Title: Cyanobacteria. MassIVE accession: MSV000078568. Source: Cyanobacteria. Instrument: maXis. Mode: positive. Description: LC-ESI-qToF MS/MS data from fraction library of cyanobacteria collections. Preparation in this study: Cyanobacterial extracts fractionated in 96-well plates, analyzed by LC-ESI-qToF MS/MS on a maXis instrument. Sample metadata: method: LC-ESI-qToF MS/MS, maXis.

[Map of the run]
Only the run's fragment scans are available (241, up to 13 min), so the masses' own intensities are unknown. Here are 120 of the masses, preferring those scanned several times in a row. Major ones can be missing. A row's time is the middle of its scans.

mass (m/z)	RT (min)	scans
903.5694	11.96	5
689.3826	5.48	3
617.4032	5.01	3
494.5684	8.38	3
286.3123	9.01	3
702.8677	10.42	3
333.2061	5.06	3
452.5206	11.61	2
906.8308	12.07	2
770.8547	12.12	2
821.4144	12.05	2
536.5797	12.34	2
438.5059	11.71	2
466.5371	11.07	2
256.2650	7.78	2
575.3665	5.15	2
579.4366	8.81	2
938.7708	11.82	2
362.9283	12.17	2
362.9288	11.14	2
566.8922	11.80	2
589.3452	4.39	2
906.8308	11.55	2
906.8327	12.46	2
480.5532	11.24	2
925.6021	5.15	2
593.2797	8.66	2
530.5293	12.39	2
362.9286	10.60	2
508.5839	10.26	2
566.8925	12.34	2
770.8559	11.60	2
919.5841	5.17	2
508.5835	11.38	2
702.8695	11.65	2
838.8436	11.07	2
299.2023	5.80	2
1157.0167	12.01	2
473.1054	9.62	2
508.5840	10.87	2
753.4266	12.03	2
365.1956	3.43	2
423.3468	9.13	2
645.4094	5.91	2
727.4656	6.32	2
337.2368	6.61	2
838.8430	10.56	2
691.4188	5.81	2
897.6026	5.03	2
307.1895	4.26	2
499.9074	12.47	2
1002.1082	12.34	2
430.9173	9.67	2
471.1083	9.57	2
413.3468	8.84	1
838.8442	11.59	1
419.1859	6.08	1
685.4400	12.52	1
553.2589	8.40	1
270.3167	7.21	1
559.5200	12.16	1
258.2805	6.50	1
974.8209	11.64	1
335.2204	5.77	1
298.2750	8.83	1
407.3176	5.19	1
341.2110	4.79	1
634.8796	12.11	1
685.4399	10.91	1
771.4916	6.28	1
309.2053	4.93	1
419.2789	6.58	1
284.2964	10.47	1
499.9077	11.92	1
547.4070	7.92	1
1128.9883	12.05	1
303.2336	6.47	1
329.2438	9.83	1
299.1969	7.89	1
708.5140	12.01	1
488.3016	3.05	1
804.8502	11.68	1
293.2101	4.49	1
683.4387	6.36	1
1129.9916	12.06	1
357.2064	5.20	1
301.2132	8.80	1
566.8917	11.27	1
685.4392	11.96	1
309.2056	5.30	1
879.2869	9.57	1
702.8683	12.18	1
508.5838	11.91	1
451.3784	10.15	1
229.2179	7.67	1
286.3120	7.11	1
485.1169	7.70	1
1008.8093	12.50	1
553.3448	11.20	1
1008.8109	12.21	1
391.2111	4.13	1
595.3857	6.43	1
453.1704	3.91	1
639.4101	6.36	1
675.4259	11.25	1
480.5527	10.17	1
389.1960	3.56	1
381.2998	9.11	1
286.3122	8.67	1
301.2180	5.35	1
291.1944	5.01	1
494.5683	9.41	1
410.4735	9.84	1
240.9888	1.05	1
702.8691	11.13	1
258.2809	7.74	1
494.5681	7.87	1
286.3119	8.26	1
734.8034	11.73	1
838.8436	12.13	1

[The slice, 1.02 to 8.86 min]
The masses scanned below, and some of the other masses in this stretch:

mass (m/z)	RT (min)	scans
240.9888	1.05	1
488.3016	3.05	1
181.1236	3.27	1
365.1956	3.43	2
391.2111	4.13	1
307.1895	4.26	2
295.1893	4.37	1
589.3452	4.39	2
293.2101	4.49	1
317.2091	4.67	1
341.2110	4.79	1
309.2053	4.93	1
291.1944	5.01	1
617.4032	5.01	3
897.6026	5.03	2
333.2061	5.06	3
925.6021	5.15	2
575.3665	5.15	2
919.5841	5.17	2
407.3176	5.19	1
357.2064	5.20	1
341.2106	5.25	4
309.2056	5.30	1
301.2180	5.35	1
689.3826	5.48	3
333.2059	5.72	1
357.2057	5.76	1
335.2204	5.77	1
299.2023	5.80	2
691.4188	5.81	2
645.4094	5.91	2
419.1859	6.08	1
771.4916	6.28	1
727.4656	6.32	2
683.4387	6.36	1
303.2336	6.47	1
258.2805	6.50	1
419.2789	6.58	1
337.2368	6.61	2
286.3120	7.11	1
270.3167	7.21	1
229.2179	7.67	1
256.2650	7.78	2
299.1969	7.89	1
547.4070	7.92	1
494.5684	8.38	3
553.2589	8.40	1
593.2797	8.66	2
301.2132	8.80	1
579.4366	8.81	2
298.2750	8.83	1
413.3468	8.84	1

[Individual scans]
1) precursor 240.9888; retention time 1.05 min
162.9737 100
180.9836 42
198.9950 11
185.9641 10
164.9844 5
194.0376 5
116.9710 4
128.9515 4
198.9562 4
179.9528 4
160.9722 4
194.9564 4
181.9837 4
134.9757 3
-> Reads as inorganic or metal-containing ion.

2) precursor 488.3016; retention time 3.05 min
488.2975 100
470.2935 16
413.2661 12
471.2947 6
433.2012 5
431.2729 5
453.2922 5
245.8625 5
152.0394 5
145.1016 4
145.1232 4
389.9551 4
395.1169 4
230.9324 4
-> Tentative composition C26H43NNaO6+. A better scan would help confirm this.

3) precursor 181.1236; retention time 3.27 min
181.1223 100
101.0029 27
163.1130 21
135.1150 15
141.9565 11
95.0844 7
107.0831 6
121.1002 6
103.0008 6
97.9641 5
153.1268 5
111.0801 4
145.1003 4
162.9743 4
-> Ion formula C11H17O2+; adduct and structure open.

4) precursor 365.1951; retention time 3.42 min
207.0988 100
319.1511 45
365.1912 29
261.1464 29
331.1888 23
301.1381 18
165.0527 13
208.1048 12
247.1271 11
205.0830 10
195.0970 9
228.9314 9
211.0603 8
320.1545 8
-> Likely formula C18H30O6 ([M+Na]+, ion C18H30NaO6+). A better scan would help confirm this.
Fragment ions:
  365.1912: C18H30NaO6+ precursor
  319.1511: C16H24NaO5+ (C2H6O lost)
  211.0603: C10H11O5+
  207.0988: C10H16NaO3+
  205.0830: C10H14NaO3+
  195.0970: C9H16NaO3+

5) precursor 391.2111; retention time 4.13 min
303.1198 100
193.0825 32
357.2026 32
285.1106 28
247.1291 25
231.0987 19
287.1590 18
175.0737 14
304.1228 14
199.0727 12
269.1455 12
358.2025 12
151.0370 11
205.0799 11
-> Tentative composition C20H32NaO6+. This ion alone may not settle the call.
Fragment ions:
  303.1198: C15H20NaO5+ (C5H12O lost)
  287.1590: C16H24NaO3+
  247.1291: C13H20NaO3+
  231.0987: C12H16NaO3+
  199.0727: C11H12NaO2+
  193.0825: C9H14NaO3+

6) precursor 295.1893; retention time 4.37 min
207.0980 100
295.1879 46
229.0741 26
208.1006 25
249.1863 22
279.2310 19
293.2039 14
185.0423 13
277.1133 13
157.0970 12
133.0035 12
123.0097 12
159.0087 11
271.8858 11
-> Tentative composition C17H27O4+. A better scan would help confirm this. Much of the strong signal is not assigned to this ion.

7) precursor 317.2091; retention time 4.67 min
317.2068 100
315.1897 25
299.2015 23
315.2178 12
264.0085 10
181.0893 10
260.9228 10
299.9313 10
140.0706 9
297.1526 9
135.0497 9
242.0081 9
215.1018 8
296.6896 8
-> Tentative composition C20H29O3+. A better scan would help confirm this.

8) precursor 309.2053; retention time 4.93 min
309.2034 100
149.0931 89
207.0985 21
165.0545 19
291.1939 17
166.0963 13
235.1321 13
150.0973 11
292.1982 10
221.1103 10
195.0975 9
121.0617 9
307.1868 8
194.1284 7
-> Likely formula C16H30O4 ([M+Na]+, ion C16H30NaO4+). A better scan would help confirm this.
Fragment ions:
  309.2034: C16H30NaO4+ precursor
  291.1939: C16H28NaO3+ (H2O lost)
  235.1321: C12H20NaO3+ (C4H10O lost)
  207.0985: C10H16NaO3+
  195.0975: C9H16NaO3+
  149.0931: C8H14NaO+
  121.0617: C6H10NaO+

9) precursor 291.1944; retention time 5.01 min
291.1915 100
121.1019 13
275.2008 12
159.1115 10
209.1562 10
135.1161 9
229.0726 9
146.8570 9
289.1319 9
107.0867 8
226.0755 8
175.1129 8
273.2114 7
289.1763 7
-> Tentative composition C16H28NaO3+. This ion alone may not settle the call.

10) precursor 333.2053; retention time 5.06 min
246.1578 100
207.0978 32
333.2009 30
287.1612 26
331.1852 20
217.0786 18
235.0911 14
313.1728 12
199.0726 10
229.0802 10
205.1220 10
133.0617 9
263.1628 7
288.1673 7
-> Tentative composition C18H30NaO4+. A better scan would help confirm this.
Fragment ions:
  333.2009: C18H30NaO4+ precursor
  287.1612: C16H24NaO3+ (C2H6O lost)
  207.0978: C10H16NaO3+
  133.0617: C7H10NaO+

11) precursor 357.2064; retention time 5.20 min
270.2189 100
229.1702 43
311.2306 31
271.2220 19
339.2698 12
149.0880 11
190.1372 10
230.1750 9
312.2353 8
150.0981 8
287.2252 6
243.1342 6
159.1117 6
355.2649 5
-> Tentative composition C20H30NaO4+. A better scan would help confirm this.

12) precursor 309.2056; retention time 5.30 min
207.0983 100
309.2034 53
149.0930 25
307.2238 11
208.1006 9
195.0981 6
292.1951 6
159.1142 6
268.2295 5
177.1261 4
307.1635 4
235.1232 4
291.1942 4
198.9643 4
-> Likely formula C16H30O4 ([M+Na]+, ion C16H30NaO4+). A better scan would help confirm this.
Fragment ions:
  309.2034: C16H30NaO4+ precursor
  207.0983: C10H16NaO3+
  195.0981: C9H16NaO3+
  177.1261: C10H18NaO+
  149.0930: C8H14NaO+

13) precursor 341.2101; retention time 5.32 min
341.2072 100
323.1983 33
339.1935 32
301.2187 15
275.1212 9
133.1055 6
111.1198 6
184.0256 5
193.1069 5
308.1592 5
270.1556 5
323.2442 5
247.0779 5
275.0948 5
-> Tentative composition C22H29O3+. A better scan would help confirm this.

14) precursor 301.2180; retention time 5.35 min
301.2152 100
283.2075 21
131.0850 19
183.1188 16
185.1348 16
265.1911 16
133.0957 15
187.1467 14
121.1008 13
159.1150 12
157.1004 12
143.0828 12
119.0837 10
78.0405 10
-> Tentative composition C20H29O2+.

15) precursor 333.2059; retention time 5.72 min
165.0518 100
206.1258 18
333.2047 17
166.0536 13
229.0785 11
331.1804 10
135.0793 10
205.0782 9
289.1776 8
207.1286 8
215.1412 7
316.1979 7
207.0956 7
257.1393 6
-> Tentative composition C18H30NaO4+. A better scan would help confirm this.
Fragment ions:
  333.2047: C18H30NaO4+ precursor
  165.0518: C7H10NaO3+

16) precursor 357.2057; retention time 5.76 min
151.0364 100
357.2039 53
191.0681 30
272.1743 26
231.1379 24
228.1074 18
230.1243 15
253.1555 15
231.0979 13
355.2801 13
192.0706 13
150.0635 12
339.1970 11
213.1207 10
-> Tentative composition C20H30NaO4+. A better scan would help confirm this.
Fragment ions:
  357.2039: C20H30NaO4+ precursor
  231.0979: C12H16NaO3+
  151.0364: C6H8NaO3+

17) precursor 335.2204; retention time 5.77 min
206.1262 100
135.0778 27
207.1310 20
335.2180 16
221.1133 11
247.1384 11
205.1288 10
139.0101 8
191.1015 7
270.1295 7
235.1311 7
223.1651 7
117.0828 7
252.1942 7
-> Likely formula C18H32O4 ([M+Na]+, ion C18H32NaO4+). A better scan would help confirm this.
Fragment ions:
  335.2180: C18H32NaO4+ precursor
  235.1311: C12H20NaO3+
  223.1651: C12H24NaO2+
  221.1133: C11H18NaO3+
  135.0778: C7H12NaO+

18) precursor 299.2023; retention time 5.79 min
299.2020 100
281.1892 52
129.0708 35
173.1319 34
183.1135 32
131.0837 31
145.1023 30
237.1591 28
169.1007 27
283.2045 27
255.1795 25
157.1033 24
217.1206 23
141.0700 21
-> Ion formula C20H27O2+; adduct and structure open.
Fragment ions:
  299.2020: C20H27O2+ precursor
  281.1892: C20H25O+ (H2O lost)
  217.1206: C14H17O2+ (C6H10 lost)
  173.1319: C13H17+
  169.1007: C13H13+
  145.1023: C11H13+
  141.0700: C11H9+
  131.0837: C10H11+
  129.0708: C10H9+

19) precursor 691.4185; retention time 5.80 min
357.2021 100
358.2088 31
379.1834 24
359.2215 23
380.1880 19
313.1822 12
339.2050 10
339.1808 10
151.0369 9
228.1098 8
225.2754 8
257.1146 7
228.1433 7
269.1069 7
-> Tentative composition C40H60NaO8+.
Fragment ions:
  379.1834: C22H28NaO4+
  151.0369: C6H8NaO3+

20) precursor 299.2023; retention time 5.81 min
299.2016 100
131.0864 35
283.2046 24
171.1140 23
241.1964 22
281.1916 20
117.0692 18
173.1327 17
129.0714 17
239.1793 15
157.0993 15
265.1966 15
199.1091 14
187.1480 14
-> Tentative composition C20H27O2+.
Fragment ions:
  299.2016: C20H27O2+ precursor
  281.1916: C20H25O+ (H2O lost)
  241.1964: C18H25+ (C2H2O2 lost)
  239.1793: C18H23+ (C2H4O2 lost)
  187.1480: C14H19+
  173.1327: C13H17+
  157.0993: C12H13+
  131.0864: C10H11+
  129.0714: C10H9+
  117.0692: C9H9+

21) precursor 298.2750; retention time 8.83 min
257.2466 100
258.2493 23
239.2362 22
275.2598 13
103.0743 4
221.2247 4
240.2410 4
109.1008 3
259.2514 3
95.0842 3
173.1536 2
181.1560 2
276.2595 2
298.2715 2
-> Ion formula C18H36NO2+; adduct and structure open.
Fragment ions:
  298.2715: C18H36NO2+ precursor
  257.2466: C16H33O2+ (C2H3N lost)
  239.2362: C16H31O+ (C2H5NO lost)
  103.0743: C5H11O2+

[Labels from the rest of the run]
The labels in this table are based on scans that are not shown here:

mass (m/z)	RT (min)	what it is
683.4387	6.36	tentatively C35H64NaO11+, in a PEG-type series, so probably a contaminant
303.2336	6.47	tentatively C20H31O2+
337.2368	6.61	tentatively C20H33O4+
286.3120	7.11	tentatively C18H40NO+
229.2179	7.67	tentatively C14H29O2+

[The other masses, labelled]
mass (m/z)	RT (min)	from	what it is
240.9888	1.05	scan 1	probably an inorganic or metal-containing ion
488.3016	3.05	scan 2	tentatively C26H43NNaO6+
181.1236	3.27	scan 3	probably C11H17O2+
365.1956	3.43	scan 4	probably C18H30O6 [M+Na]+
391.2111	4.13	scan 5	tentatively C20H32NaO6+
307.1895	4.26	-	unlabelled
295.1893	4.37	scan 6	tentatively C17H27O4+ (the spectrum may be mixed)
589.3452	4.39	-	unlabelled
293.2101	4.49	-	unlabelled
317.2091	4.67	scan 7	tentatively C20H29O3+
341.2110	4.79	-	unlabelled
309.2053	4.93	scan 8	probably C16H30O4 [M+Na]+
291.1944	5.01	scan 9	tentatively C16H28NaO3+
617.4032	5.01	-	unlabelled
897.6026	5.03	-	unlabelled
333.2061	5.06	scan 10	tentatively C18H30NaO4+
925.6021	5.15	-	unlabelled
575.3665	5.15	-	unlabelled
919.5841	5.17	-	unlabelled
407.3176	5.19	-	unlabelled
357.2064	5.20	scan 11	tentatively C20H30NaO4+
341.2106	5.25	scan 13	tentatively C22H29O3+
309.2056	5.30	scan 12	probably C16H30O4 [M+Na]+
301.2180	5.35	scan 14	tentatively C20H29O2+
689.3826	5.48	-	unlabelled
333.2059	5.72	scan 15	tentatively C18H30NaO4+
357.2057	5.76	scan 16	tentatively C20H30NaO4+
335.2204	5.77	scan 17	probably C18H32O4 [M+Na]+
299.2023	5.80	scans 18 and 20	C20H27O2+
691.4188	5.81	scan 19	tentatively C40H60NaO8+
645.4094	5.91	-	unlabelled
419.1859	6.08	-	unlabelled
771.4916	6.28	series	likely an ethoxylated polymer, one of a series 44.026 Da apart in neutral mass
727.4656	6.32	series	likely an ethoxylated polymer, one of a series 44.026 Da apart in neutral mass
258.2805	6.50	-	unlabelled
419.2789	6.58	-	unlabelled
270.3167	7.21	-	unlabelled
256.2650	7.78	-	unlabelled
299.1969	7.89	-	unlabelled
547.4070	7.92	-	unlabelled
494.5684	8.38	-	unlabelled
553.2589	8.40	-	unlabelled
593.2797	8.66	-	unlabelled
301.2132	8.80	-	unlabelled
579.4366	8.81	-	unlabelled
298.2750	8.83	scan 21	C18H36NO2+
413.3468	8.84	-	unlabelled